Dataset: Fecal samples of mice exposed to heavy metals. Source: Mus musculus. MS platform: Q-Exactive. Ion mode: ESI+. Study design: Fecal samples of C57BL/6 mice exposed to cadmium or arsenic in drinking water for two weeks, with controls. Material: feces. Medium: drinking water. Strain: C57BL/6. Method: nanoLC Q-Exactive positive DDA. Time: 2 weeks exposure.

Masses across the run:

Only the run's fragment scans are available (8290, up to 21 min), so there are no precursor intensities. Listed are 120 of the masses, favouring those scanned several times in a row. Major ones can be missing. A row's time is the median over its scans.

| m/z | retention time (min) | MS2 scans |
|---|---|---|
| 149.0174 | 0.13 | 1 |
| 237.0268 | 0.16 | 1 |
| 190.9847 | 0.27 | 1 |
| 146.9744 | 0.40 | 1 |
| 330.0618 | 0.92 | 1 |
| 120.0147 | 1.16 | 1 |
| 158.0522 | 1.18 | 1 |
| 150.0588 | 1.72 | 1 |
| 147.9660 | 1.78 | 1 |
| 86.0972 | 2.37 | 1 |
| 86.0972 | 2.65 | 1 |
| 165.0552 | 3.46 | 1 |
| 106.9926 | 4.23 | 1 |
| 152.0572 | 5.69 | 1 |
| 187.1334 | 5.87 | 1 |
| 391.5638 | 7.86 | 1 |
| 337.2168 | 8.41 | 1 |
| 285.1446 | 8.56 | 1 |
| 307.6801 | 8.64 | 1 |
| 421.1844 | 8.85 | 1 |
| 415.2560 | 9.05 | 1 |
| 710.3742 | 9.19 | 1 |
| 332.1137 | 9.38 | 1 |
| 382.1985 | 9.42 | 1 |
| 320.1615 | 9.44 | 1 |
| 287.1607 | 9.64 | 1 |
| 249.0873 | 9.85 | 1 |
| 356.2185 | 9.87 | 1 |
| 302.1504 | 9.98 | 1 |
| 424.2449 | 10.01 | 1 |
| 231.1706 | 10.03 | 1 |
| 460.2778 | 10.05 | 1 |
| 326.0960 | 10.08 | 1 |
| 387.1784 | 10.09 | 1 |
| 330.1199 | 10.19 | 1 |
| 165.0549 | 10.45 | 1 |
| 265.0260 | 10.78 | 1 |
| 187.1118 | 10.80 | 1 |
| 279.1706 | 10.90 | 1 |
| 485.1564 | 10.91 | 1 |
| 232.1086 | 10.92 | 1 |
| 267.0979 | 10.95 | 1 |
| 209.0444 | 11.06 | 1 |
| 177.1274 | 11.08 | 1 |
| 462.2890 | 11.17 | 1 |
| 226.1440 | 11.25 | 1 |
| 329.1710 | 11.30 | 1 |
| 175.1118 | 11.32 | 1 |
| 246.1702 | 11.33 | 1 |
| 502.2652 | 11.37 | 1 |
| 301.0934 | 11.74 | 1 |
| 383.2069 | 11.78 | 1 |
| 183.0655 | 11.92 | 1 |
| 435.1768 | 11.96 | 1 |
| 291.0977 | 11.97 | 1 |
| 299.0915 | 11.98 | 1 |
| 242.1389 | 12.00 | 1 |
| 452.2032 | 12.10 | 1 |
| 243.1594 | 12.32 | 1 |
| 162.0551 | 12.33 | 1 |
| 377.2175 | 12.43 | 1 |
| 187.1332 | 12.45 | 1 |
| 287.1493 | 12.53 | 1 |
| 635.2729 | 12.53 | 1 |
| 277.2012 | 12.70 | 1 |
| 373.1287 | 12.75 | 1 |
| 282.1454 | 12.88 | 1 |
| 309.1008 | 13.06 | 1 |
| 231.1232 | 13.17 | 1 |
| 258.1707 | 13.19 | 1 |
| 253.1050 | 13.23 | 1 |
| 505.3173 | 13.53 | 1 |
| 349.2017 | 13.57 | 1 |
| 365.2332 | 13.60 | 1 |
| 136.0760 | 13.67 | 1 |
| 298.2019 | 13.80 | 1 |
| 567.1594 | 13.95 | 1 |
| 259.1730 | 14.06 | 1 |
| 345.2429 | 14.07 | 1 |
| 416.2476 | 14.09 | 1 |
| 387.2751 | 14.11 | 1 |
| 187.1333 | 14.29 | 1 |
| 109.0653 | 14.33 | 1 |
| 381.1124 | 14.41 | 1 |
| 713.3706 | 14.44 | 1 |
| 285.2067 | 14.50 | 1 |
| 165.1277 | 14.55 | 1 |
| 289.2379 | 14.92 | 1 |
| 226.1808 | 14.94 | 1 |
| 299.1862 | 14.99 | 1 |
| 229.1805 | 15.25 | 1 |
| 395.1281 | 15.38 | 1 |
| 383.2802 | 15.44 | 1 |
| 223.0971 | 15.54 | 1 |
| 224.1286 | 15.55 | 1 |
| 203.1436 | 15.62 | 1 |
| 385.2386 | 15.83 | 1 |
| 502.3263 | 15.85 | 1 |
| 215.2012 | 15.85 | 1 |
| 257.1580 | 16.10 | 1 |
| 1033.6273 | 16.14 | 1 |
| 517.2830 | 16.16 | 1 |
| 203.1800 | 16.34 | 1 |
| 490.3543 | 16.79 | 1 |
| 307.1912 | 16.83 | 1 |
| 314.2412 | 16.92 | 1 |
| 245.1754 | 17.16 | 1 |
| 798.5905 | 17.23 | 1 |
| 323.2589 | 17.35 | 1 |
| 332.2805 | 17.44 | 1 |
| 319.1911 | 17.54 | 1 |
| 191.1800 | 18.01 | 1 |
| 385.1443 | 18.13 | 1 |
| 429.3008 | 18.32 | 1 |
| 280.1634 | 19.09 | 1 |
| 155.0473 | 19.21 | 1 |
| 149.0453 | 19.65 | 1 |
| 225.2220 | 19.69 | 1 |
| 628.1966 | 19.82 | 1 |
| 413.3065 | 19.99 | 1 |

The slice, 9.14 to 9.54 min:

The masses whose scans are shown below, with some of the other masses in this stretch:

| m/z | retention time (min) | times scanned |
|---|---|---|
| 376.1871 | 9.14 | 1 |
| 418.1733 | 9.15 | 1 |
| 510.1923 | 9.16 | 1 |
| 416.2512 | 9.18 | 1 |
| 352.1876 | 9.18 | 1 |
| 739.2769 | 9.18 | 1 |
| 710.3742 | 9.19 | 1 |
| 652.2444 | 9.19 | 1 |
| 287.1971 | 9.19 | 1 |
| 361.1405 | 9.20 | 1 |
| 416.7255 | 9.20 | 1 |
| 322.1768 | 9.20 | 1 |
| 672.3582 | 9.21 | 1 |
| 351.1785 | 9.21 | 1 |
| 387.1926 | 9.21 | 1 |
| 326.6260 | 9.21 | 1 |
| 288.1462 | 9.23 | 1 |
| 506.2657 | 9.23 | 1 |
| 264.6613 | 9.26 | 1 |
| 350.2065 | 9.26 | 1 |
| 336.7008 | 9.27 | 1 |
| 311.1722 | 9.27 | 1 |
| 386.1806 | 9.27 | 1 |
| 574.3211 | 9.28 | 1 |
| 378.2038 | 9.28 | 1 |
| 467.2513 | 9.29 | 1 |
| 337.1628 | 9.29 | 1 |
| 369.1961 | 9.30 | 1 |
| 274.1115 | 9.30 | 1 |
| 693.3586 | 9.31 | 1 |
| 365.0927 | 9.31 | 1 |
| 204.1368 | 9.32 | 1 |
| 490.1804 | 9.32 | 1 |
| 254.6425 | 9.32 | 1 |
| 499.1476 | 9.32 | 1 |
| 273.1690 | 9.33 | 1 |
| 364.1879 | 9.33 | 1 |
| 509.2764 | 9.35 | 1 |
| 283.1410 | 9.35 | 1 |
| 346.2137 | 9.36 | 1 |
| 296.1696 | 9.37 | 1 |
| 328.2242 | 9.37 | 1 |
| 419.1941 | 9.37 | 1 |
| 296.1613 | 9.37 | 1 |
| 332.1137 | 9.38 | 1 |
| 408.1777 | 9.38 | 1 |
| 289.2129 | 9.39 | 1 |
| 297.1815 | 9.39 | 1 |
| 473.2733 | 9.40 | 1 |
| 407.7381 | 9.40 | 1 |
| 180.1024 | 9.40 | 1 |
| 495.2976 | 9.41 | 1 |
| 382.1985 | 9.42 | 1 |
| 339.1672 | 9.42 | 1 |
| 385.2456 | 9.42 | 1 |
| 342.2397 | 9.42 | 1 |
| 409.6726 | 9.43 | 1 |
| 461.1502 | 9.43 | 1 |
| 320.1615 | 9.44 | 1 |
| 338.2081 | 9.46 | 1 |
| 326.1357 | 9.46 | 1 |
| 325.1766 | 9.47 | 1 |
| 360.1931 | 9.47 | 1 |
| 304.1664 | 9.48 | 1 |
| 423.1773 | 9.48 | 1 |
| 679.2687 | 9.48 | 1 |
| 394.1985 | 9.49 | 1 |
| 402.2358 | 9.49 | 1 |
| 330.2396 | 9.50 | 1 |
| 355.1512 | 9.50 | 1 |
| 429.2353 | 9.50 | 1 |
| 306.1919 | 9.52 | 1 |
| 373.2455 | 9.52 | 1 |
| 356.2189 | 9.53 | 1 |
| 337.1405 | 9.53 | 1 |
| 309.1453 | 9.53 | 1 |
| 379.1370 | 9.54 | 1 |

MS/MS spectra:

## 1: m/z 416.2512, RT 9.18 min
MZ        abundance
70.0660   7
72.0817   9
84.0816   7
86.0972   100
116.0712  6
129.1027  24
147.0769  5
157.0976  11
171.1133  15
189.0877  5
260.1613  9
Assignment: Ion C18H34N5O6+, likely [M+H]+ of C18H33N5O6; structure open. (p = 0.97). Class: Polypeptides.
Peaks:
  260.1613 = C11H22N3O4+
  189.0877 = C7H13N2O4+
  171.1133 = C8H15N2O2+
  157.0976 = C7H13N2O2+
  147.0769 = C5H11N2O3+
  129.1027 = C6H13N2O+
  116.0712 = C5H10NO2+
  86.0972 = C5H12N+
  84.0816 = C5H10N+
  72.0817 = C4H10N+
  70.0660 = C4H8N+

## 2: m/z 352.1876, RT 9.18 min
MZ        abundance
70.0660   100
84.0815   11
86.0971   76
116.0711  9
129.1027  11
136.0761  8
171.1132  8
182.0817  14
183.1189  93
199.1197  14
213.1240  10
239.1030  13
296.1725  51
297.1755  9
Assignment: Ion C17H26N3O5+, likely [M+H]+ of C17H25N3O5; structure open. (p = 1.00).
Peaks:
  239.1030 = C11H15N2O4+
  213.1240 = C10H17N2O3+
  183.1189 = C14H15+
  182.0817 = C9H12NO3+
  171.1132 = C8H15N2O2+
  136.0761 = C8H10NO+
  129.1027 = C6H13N2O+
  116.0711 = C5H10NO2+
  86.0971 = C5H12N+
  84.0815 = C5H10N+
  70.0660 = C4H8N+

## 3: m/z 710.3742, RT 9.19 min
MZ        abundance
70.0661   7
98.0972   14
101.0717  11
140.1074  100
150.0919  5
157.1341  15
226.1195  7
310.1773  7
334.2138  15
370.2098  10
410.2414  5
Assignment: Low-mass fragments fit 101.0717 C4H9N2O+, 98.0972 C6H12N+, 70.0661 C4H8N+.

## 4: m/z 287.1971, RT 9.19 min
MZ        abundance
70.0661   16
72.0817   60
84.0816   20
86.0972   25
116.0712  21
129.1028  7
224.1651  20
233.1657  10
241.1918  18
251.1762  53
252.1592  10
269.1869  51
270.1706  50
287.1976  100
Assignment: A weak lead: FA 10:2;O3 amide of putrescine, C14H26N2O4, [M+H]+. (p = 0.74).
Peaks:
  287.1976 = precursor
  270.1706 = C14H24NO4+ loss of NH3
  269.1869 = C14H25N2O3+ loss of H2O
  251.1762 = C14H23N2O2+ loss of 2 H2O
  241.1918 = C13H25N2O2+ loss of CH2O2
  233.1657 = C14H21N2O+ loss of 3 H2O
  224.1651 = C13H22NO2+ loss of CH5NO2
  129.1028 = C6H13N2O+
  116.0712 = C5H10NO2+
  86.0972 = C5H12N+
  84.0816 = C5H10N+
  72.0817 = C4H10N+
  70.0661 = C4H8N+

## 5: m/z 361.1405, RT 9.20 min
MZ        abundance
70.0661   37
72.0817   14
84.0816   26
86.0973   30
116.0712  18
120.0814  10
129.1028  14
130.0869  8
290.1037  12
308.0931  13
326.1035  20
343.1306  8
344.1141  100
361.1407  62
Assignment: Ion formula probably C18H21N2O6+. (p = 0.86).
Peaks:
  361.1407 = precursor
  344.1141 = C18H18NO6+ loss of NH3
  343.1306 = C18H19N2O5+ loss of H2O
  326.1035 = C18H16NO5+ loss of H2O + NH3
  308.0931 = C18H14NO4+ loss of 2 H2O + NH3
  290.1037 = C15H16NO5+ loss of C3H5NO
  130.0869 = C6H12NO2+
  129.1028 = C6H13N2O+
  120.0814 = C8H10N+
  116.0712 = C5H10NO2+
  86.0973 = C5H12N+
  84.0816 = C5H10N+
  72.0817 = C4H10N+
  70.0661 = C4H8N+

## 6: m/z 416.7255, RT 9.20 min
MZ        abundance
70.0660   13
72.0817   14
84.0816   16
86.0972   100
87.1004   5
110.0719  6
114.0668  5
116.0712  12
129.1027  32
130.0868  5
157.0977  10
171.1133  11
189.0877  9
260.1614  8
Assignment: Low-mass fragments fit 116.0712 C5H10NO2+, 114.0668 C4H8N3O+, 110.0719 C5H8N3+, 86.0972 C5H12N+, 84.0816 C5H10N+, 72.0817 C4H10N+, 70.0660 C4H8N+. Possible markers: 86.0972 (leucine or isoleucine immonium), 84.0816 (lysine or pipecolate immonium).

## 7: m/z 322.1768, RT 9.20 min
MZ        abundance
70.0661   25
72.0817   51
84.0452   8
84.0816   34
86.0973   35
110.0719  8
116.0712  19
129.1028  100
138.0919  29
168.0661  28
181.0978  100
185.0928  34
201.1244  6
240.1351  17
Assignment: Ion formula probably C16H24N3O4+. (p = 0.59).
Peaks:
  240.1351 = C11H18N3O3+ loss of C5H6O
  201.1244 = C9H17N2O3+
  185.0928 = C8H13N2O3+
  181.0978 = C9H13N2O2+
  168.0661 = C8H10NO3+
  138.0919 = C8H12NO+
  129.1028 = C6H13N2O+
  116.0712 = C5H10NO2+
  110.0719 = C5H8N3+
  86.0973 = C5H12N+
  84.0816 = C5H10N+
  84.0452 = C4H6NO+
  72.0817 = C4H10N+
  70.0661 = C4H8N+

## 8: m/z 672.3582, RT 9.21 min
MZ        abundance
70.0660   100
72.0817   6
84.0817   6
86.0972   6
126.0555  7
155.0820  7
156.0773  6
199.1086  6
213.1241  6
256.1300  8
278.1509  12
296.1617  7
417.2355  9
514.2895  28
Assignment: Low-mass fragments fit 156.0773 C6H10N3O2+, 86.0972 C5H12N+, 84.0817 C5H10N+, 72.0817 C4H10N+, 70.0660 C4H8N+. Possible markers: 70.0660 (proline immonium).

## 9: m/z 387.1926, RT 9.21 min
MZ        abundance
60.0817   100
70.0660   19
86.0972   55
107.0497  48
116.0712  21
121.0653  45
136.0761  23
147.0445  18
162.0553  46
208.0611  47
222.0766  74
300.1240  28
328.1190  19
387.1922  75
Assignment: Ion C21H27N2O5+, likely [M]+ of C21H27N2O5; structure open. (p = 0.93). Class: Carboxylic acids and derivatives.
Candidates for C21H27N2O5 [M]+, with the chance of each:
  22% C[N+](C)(C)C(Cc1ccc(O)cc1)C(=O)NC(Cc1ccc(O)cc1)C(=O)O (in silico)
  78% other
Peaks:
  387.1922 = precursor
  328.1190 = C18H18NO5+ loss of C3H9N
  300.1240 = C17H18NO4+ loss of C4H9NO
  222.0766 = C11H12NO4+
  208.0611 = C10H10NO4+
  162.0553 = C9H8NO2+
  147.0445 = C9H7O2+
  136.0761 = C8H10NO+
  121.0653 = C8H9O+
  116.0712 = C5H10NO2+
  107.0497 = C7H7O+
  86.0972 = C5H12N+
  70.0660 = C4H8N+
  60.0817 = C3H10N+

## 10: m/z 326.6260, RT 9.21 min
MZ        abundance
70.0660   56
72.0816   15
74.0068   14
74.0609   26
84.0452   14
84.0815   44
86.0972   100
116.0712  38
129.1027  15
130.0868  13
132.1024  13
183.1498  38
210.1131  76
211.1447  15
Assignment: Low-mass fragments fit 116.0712 C5H10NO2+, 86.0972 C5H12N+, 84.0815 C5H10N+, 84.0452 C4H6NO+, 74.0609 C3H8NO+, 72.0816 C4H10N+, 70.0660 C4H8N+. Possible markers: 84.0815 (lysine or pipecolate immonium), 70.0660 (proline immonium).

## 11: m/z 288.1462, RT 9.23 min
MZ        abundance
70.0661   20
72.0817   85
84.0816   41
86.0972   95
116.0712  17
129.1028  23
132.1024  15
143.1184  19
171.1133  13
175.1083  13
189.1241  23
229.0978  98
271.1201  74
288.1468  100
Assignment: Ion formula probably C14H18N5O2+. (p = 0.59).
Peaks:
  288.1468 = precursor
  271.1201 = C14H15N4O2+ loss of NH3
  229.0978 = C13H13N2O2+ loss of CH5N3
  171.1133 = C8H15N2O2+
  132.1024 = C6H14NO2+
  129.1028 = C6H13N2O+
  116.0712 = C5H10NO2+
  86.0972 = C5H12N+
  84.0816 = C5H10N+
  72.0817 = C4H10N+
  70.0661 = C4H8N+

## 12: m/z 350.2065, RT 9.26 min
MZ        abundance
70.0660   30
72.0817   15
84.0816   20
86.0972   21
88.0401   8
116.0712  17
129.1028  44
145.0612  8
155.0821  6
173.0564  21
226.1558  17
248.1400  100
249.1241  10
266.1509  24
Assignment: Ion C18H28N3O4+, likely [M+H]+ of C18H27N3O4; structure open. A better scan would help confirm this. (p = 0.75).
Candidates for C18H27N3O4 [M+H]+, with the chance of each:
  5% Phe-Ile-Ala, CCC(C)C(NC(=O)C(N)Cc1ccccc1)C(=O)NC(C)C(=O)O
  4% Leu-Phe-Ala, CC(C)CC(N)C(=O)NC(Cc1ccccc1)C(=O)NC(C)C(=O)O
  3% Ile-Phe-Ala, CCC(C)C(N)C(=O)NC(Cc1ccccc1)C(=O)NC(C)C(=O)O
  88% other
Peaks:
  266.1509 = C13H20N3O3+ loss of C5H8O
  249.1241 = C13H17N2O3+
  248.1400 = C13H18N3O2+
  226.1558 = C11H20N3O2+
  173.0564 = C6H9N2O4+
  155.0821 = C7H11N2O2+
  145.0612 = C5H9N2O3+
  129.1028 = C6H13N2O+
  116.0712 = C5H10NO2+
  88.0401 = C3H6NO2+
  86.0972 = C5H12N+
  84.0816 = C5H10N+
  72.0817 = C4H10N+
  70.0660 = C4H8N+

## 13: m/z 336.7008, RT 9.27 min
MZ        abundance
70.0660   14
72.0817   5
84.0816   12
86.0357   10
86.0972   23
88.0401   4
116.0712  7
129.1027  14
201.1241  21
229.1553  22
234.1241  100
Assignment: Low-mass fragments fit 116.0712 C5H10NO2+, 86.0972 C5H12N+, 84.0816 C5H10N+, 70.0660 C4H8N+. Possible markers: 86.0972 (leucine or isoleucine immonium).

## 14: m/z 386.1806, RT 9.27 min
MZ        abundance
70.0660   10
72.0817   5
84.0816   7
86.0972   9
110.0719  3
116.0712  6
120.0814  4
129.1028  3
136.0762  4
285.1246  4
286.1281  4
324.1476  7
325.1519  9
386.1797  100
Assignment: Low-mass fragments fit 120.0814 C8H10N+, 116.0712 C5H10NO2+, 110.0719 C5H8N3+, 86.0972 C5H12N+, 84.0816 C5H10N+, 72.0817 C4H10N+, 70.0660 C4H8N+. Possible markers: 120.0814 (phenylalanine immonium), 110.0719 (histidine immonium), 86.0972 (leucine or isoleucine immonium).

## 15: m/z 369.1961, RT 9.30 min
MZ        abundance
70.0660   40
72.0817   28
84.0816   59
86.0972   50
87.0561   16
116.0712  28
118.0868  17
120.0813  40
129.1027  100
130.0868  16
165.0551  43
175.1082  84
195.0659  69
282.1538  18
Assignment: Low-mass fragments fit 120.0813 C8H10N+, 118.0868 C5H12NO2+, 116.0712 C5H10NO2+, 87.0561 C3H7N2O+, 86.0972 C5H12N+, 84.0816 C5H10N+, 72.0817 C4H10N+, 70.0660 C4H8N+. Possible markers: 120.0813 (phenylalanine immonium), 84.0816 (lysine or pipecolate immonium), 70.0660 (proline immonium). Tentative formulas, best first: C17H29N4O3S+, score 0.29.

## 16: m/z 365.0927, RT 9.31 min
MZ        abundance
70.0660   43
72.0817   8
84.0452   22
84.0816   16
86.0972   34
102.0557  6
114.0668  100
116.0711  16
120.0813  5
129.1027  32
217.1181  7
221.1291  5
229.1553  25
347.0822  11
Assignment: Losses from the precursor: H2O to 347.0822. Tentative formulas, best first: C15H17N4O5S+, score 0.59. If right, neutral C15H16N4O5S, [M+H]+. Assuming C15H17N4O5S+: assigned product ions: 347.0822 C15H15N4O4S+, 221.1291 C12H17N2O2+, 120.0813 C8H10N+, 114.0668 C4H8N3O+, 102.0557 C4H8NO2+, 86.0972 C5H12N+, 84.0816 C5H10N+, 84.0452 C4H6NO+, 72.0817 C4H10N+, 70.0660 C4H8N+.

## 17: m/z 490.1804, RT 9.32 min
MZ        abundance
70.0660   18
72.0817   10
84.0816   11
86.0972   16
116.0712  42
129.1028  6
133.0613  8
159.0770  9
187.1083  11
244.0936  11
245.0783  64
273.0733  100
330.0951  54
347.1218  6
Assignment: Low-mass fragments fit 159.0770 C6H11N2O3+, 116.0712 C5H10NO2+, 86.0972 C5H12N+, 84.0816 C5H10N+, 72.0817 C4H10N+, 70.0660 C4H8N+. Possible markers: 86.0972 (leucine or isoleucine immonium), 70.0660 (proline immonium).

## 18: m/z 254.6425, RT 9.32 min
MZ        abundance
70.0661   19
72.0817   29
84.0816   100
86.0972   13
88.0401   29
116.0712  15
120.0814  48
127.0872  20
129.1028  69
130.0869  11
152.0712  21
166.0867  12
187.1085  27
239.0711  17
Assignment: Unassigned.

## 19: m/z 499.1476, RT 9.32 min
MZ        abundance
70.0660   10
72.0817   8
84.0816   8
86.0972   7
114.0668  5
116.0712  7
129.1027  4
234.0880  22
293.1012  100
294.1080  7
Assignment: Low-mass fragments fit 116.0712 C5H10NO2+, 114.0668 C4H8N3O+, 86.0972 C5H12N+, 84.0816 C5H10N+, 72.0817 C4H10N+, 70.0660 C4H8N+.

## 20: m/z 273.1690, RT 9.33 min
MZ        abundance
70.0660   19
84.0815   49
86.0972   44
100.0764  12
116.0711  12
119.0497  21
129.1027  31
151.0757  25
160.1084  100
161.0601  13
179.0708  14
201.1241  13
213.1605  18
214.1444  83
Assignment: Low-mass fragments fit 160.1084 C6H14N3O2+, 100.0764 C5H10NO+, 86.0972 C5H12N+, 84.0815 C5H10N+, 70.0660 C4H8N+. Possible markers: 86.0972 (leucine or isoleucine immonium), 84.0815 (lysine or pipecolate immonium), 70.0660 (proline immonium).

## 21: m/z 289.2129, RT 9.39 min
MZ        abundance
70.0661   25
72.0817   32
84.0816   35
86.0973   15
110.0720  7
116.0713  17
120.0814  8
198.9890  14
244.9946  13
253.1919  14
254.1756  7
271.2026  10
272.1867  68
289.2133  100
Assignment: Ion formula C14H29N2O4+; adduct and structure open. (p = 1.00).
Peaks:
  289.2133 = precursor
  272.1867 = C14H26NO4+ loss of NH3
  271.2026 = C14H27N2O3+ loss of H2O
  254.1756 = C14H24NO3+ loss of H2O + NH3
  253.1919 = C14H25N2O2+ loss of 2 H2O
  120.0814 = C8H10N+
  116.0713 = C5H10NO2+
  86.0973 = C5H12N+
  84.0816 = C5H10N+
  72.0817 = C4H10N+
  70.0661 = C4H8N+

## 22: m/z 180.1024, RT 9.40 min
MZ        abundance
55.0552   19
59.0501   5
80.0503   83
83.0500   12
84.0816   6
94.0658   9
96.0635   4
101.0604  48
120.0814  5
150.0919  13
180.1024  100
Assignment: Ion formula C10H14NO2+; adduct and structure open. (p = 1.00).
Candidates for C10H14NO2 [M]+, with the chance of each:
  29% carboxybutylpyridinium, O=C(O)CCCC[n+]1ccccc1
  71% other
Peaks:
  180.1024 = precursor
  150.0919 = C9H12NO+ loss of CH2O
  120.0814 = C8H10N+ loss of C2H4O2
  101.0604 = C5H9O2+ loss of C5H5N
  94.0658 = C6H8N+ loss of C4H6O2
  84.0816 = C5H10N+ loss of C5H4O2
  83.0500 = C5H7O+ loss of C5H7NO
  80.0503 = C5H6N+
  59.0501 = C3H7O+
  55.0552 = C4H7+

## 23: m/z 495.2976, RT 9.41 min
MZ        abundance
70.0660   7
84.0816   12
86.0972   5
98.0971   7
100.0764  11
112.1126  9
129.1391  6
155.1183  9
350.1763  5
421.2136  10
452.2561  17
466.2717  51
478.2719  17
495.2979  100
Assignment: Ion C28H39N4O4+, likely [M+H]+ of C28H38N4O4; structure open. (p = 0.94).
Candidates for C28H38N4O4 [M+H]+, with the chance of each:
  11% O=C1CC2NCCCNCCCCN(CCCN1)C(=O)CCc1ccc(O)c(c1)Oc1ccc2cc1 (in silico)
  4% O=C1CC(c2ccc(O)cc2)NCCCNCCCCN(C(=O)C=Cc2ccc(O)cc2)CCCN1
  3% O=C1CC2NCCCNCCCCN(CCCN1)C(=O)C(Cc1ccc(O)cc1)c1cc2ccc1O (in silico)
  82% other
Peaks:
  495.2979 = precursor
  478.2719 = C28H36N3O4+ loss of NH3
  466.2717 = C27H36N3O4+ loss of CH3N
  452.2561 = C26H34N3O4+ loss of C2H5N
  421.2136 = C25H29N2O4+ loss of C3H10N2
  350.1763 = C22H24NO3+
  155.1183 = C8H15N2O+
  129.1391 = C7H17N2+
  112.1126 = C7H14N+
  100.0764 = C5H10NO+
  98.0971 = C6H12N+
  86.0972 = C5H12N+
  84.0816 = C5H10N+
  70.0660 = C4H8N+

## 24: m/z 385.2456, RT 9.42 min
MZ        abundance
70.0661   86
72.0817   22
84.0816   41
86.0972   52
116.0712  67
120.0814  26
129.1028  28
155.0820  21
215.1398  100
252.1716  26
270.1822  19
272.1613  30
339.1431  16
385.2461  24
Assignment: Ion C18H33N4O5+, likely [M+H]+ of C18H32N4O5; structure open. (p = 0.99).
Peaks:
  385.2461 = precursor
  272.1613 = C12H22N3O4+
  270.1822 = C13H24N3O3+
  252.1716 = C13H22N3O2+
  215.1398 = C10H19N2O3+
  155.0820 = C7H11N2O2+
  129.1028 = C6H13N2O+
  120.0814 = C8H10N+
  116.0712 = C5H10NO2+
  86.0972 = C5H12N+
  84.0816 = C5H10N+
  72.0817 = C4H10N+
  70.0661 = C4H8N+

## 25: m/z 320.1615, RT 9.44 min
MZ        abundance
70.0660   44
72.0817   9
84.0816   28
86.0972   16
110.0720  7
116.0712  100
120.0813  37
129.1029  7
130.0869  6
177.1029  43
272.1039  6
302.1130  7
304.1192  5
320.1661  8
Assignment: Ion formula C16H22N3O4+; adduct and structure open. (p = 1.00). Class: Carboxylic acids and derivatives.
Peaks:
  320.1661 = precursor
  272.1039 = C14H14N3O3+
  177.1029 = C10H13N2O+
  130.0869 = C6H12NO2+
  129.1029 = C6H13N2O+
  120.0813 = C8H10N+
  116.0712 = C5H10NO2+
  110.0720 = C5H8N3+
  86.0972 = C5H12N+
  84.0816 = C5H10N+
  72.0817 = C4H10N+
  70.0660 = C4H8N+

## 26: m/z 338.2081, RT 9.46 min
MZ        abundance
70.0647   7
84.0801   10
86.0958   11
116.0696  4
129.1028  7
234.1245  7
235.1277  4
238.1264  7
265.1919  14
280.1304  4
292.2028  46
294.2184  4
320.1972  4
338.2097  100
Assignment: Ion formula C17H28N3O4+; adduct and structure open. Possibly formed in the source. (p = 0.98).
Peaks:
  338.2097 = precursor
  320.1972 = C17H26N3O3+ loss of H2O
  294.2184 = C16H28N3O2+ loss of CO2
  292.2028 = C16H26N3O2+ loss of CH2O2
  280.1304 = C13H18N3O4+ loss of C4H10
  265.1919 = C15H25N2O2+ loss of C2H3NO2
  234.1245 = C12H16N3O2+
  129.1028 = C6H13N2O+
  70.0647 = C4H8N+

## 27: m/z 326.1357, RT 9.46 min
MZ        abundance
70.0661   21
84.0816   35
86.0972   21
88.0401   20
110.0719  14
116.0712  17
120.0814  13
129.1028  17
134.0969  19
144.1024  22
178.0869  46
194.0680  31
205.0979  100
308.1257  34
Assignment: Ion formula probably C14H20N3O6+. (p = 0.63).
Peaks:
  308.1257 = C14H18N3O5+ loss of H2O
  205.0979 = C11H13N2O2+
  194.0680 = C6H12NO6+
  178.0869 = C10H12NO2+
  144.1024 = C7H14NO2+
  134.0969 = C9H12N+
  129.1028 = C6H13N2O+
  120.0814 = C8H10N+
  116.0712 = C5H10NO2+
  110.0719 = C5H8N3+
  88.0401 = C3H6NO2+
  86.0972 = C5H12N+
  84.0816 = C5H10N+
  70.0661 = C4H8N+

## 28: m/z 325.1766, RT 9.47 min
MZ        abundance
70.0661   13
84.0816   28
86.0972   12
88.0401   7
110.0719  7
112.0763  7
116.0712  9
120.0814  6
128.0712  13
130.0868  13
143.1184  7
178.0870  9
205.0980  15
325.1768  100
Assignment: Ion formula probably C16H25N2O5+. (p = 0.61).
Peaks:
  325.1768 = precursor
  205.0980 = C11H13N2O2+
  178.0870 = C10H12NO2+
  143.1184 = C7H15N2O+
  130.0868 = C6H12NO2+
  128.0712 = C6H10NO2+
  120.0814 = C8H10N+
  116.0712 = C5H10NO2+
  112.0763 = C6H10NO+
  88.0401 = C3H6NO2+
  86.0972 = C5H12N+
  84.0816 = C5H10N+
  70.0661 = C4H8N+

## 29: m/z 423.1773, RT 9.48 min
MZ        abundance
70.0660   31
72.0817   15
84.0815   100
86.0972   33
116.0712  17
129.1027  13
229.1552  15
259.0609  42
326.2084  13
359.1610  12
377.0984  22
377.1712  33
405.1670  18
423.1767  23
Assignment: Ion C20H27N2O8+; neutral C20H26N2O8, RDBE 9; structure open.
Peaks:
  423.1767 = precursor
  405.1670 = C20H25N2O7+ loss of H2O
  377.1712 = C19H25N2O6+ loss of CH2O2
  359.1610 = C19H23N2O5+ loss of CH2O2 + H2O
  259.0609 = C14H11O5+
  229.1552 = C11H21N2O3+
  129.1027 = C6H13N2O+
  116.0712 = C5H10NO2+
  86.0972 = C5H12N+
  84.0815 = C5H10N+
  72.0817 = C4H10N+
  70.0660 = C4H8N+

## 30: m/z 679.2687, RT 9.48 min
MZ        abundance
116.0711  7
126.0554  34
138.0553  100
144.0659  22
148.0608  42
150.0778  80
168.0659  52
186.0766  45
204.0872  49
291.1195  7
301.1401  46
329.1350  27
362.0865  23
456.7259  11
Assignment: Tentative: (NAG)(anNAM)-Ae (C27H42N4O16, [M+H]+), CC(=O)NC1C(OC2C3COC(O3)C(NC(C)=O)C2OC(C)C(=O)NC(C)C(=O)NC(CCC(=O)O)C(=O)O)OC(CO)C(O)C1O, or a close isomer. Belongs to Carboxylic acids and derivatives.
Peaks:
  301.1401 = C13H21N2O6+
  204.0872 = C8H14NO5+
  186.0766 = C8H12NO4+
  168.0659 = C8H10NO3+
  148.0608 = C5H10NO4+
  144.0659 = C6H10NO3+
  138.0553 = C7H8NO2+
  126.0554 = C6H8NO2+
  116.0711 = C5H10NO2+

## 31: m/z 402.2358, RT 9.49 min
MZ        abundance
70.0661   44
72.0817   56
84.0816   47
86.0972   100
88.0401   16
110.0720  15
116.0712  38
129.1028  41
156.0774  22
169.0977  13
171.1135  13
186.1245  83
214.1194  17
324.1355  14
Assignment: Ion C17H32N5O6+, likely [M+H]+ of C17H31N5O6; structure open. (p = 0.95). Class: Polypeptides.
Peaks:
  214.1194 = C9H16N3O3+
  186.1245 = C8H16N3O2+
  171.1135 = C8H15N2O2+
  169.0977 = C8H13N2O2+
  156.0774 = C6H10N3O2+
  129.1028 = C6H13N2O+
  116.0712 = C5H10NO2+
  110.0720 = C5H8N3+
  88.0401 = C3H6NO2+
  86.0972 = C5H12N+
  84.0816 = C5H10N+
  72.0817 = C4H10N+
  70.0661 = C4H8N+

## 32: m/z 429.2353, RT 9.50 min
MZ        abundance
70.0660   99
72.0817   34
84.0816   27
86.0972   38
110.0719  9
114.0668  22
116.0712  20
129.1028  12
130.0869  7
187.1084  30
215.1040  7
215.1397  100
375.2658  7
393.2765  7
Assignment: Ion C19H33N4O7+, likely [M+H]+ of C19H32N4O7; structure open. (p = 1.00). Class: Polypeptides.
Peaks:
  215.1397 = C10H19N2O3+
  215.1040 = C9H15N2O4+
  187.1084 = C8H15N2O3+
  130.0869 = C6H12NO2+
  129.1028 = C6H13N2O+
  116.0712 = C5H10NO2+
  114.0668 = C4H8N3O+
  110.0719 = C5H8N3+
  86.0972 = C5H12N+
  84.0816 = C5H10N+
  72.0817 = C4H10N+
  70.0660 = C4H8N+

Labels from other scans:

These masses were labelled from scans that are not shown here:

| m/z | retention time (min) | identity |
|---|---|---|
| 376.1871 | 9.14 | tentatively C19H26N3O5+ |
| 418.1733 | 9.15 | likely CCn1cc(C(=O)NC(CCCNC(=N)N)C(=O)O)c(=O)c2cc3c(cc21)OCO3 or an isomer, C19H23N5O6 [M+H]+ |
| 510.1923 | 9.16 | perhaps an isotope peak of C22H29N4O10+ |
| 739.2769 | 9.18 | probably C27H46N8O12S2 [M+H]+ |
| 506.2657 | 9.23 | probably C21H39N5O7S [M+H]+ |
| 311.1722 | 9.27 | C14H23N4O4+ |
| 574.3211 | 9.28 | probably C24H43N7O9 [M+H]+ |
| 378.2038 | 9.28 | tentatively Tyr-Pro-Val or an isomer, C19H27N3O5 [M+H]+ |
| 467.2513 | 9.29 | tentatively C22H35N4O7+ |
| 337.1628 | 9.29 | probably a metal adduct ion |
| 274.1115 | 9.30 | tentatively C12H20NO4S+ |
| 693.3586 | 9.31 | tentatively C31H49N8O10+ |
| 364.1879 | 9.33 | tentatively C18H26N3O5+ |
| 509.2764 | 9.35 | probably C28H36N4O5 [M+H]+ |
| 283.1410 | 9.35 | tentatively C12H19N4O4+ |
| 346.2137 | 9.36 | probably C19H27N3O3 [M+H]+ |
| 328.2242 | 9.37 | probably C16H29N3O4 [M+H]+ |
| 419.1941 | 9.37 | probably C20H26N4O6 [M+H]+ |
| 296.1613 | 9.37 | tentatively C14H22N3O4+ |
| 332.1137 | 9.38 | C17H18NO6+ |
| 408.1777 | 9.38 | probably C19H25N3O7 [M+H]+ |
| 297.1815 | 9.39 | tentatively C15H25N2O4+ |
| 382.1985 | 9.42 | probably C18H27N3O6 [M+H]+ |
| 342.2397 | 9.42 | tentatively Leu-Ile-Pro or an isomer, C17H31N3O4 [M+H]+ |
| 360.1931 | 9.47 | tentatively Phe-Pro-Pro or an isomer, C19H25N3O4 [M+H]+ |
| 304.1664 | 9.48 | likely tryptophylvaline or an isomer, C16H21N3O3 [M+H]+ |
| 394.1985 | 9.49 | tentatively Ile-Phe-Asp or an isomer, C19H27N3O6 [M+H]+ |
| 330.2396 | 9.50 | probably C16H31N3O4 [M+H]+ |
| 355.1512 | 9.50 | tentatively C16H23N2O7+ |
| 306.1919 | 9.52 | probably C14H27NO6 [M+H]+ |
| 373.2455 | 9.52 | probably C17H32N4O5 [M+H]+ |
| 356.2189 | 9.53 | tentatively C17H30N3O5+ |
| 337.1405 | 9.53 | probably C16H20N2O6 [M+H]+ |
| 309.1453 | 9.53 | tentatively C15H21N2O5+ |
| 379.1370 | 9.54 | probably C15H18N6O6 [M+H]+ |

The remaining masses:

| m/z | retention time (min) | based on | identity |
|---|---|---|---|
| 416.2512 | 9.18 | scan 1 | probably C18H33N5O6 [M+H]+ |
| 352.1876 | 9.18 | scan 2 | probably C17H25N3O5 [M+H]+ |
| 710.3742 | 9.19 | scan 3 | unknown |
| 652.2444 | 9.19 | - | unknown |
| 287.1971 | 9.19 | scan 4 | tentatively FA 10:2;O3 amide of putrescine, C14H26N2O4 [M+H]+ |
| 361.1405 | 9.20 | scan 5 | tentatively C18H21N2O6+ |
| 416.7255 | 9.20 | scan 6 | unknown |
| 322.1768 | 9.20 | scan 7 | tentatively C16H24N3O4+ |
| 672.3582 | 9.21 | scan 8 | unknown |
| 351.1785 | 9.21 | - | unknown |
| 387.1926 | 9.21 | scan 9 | probably C21H27N2O5 [M]+ |
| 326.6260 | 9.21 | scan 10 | unknown |
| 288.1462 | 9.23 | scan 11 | tentatively C14H18N5O2+ |
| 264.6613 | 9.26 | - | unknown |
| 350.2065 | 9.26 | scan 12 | probably C18H27N3O4 [M+H]+ |
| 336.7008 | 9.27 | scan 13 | unknown |
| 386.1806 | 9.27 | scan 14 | unknown |
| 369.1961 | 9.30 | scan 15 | unknown |
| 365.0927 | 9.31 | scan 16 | unknown |
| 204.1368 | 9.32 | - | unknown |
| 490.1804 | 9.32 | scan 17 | unknown |
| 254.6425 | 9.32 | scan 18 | unknown |
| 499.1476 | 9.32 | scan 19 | unknown |
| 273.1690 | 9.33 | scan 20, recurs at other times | unknown (perhaps background, or a peak's tail) |
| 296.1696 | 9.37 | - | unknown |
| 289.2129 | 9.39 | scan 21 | C14H29N2O4+ |
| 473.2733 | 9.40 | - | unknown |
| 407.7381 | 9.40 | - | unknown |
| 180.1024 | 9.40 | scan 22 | C10H14NO2+ |
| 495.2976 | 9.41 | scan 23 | probably C28H38N4O4 [M+H]+ |
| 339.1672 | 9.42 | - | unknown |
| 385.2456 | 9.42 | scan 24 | probably C18H32N4O5 [M+H]+ |
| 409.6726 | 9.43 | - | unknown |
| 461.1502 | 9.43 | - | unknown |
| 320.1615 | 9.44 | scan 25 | C16H22N3O4+ |
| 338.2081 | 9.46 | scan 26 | C17H28N3O4+ |
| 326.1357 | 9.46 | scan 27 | tentatively C14H20N3O6+ |
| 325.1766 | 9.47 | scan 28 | tentatively C16H25N2O5+ |
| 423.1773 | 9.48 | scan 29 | C20H27N2O8+ |
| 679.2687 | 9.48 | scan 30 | tentatively (NAG)(anNAM)-Ae or an isomer, C27H42N4O16 [M+H]+ |
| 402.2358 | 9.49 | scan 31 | probably C17H31N5O6 [M+H]+ |
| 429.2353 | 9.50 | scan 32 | probably C19H32N4O7 [M+H]+ |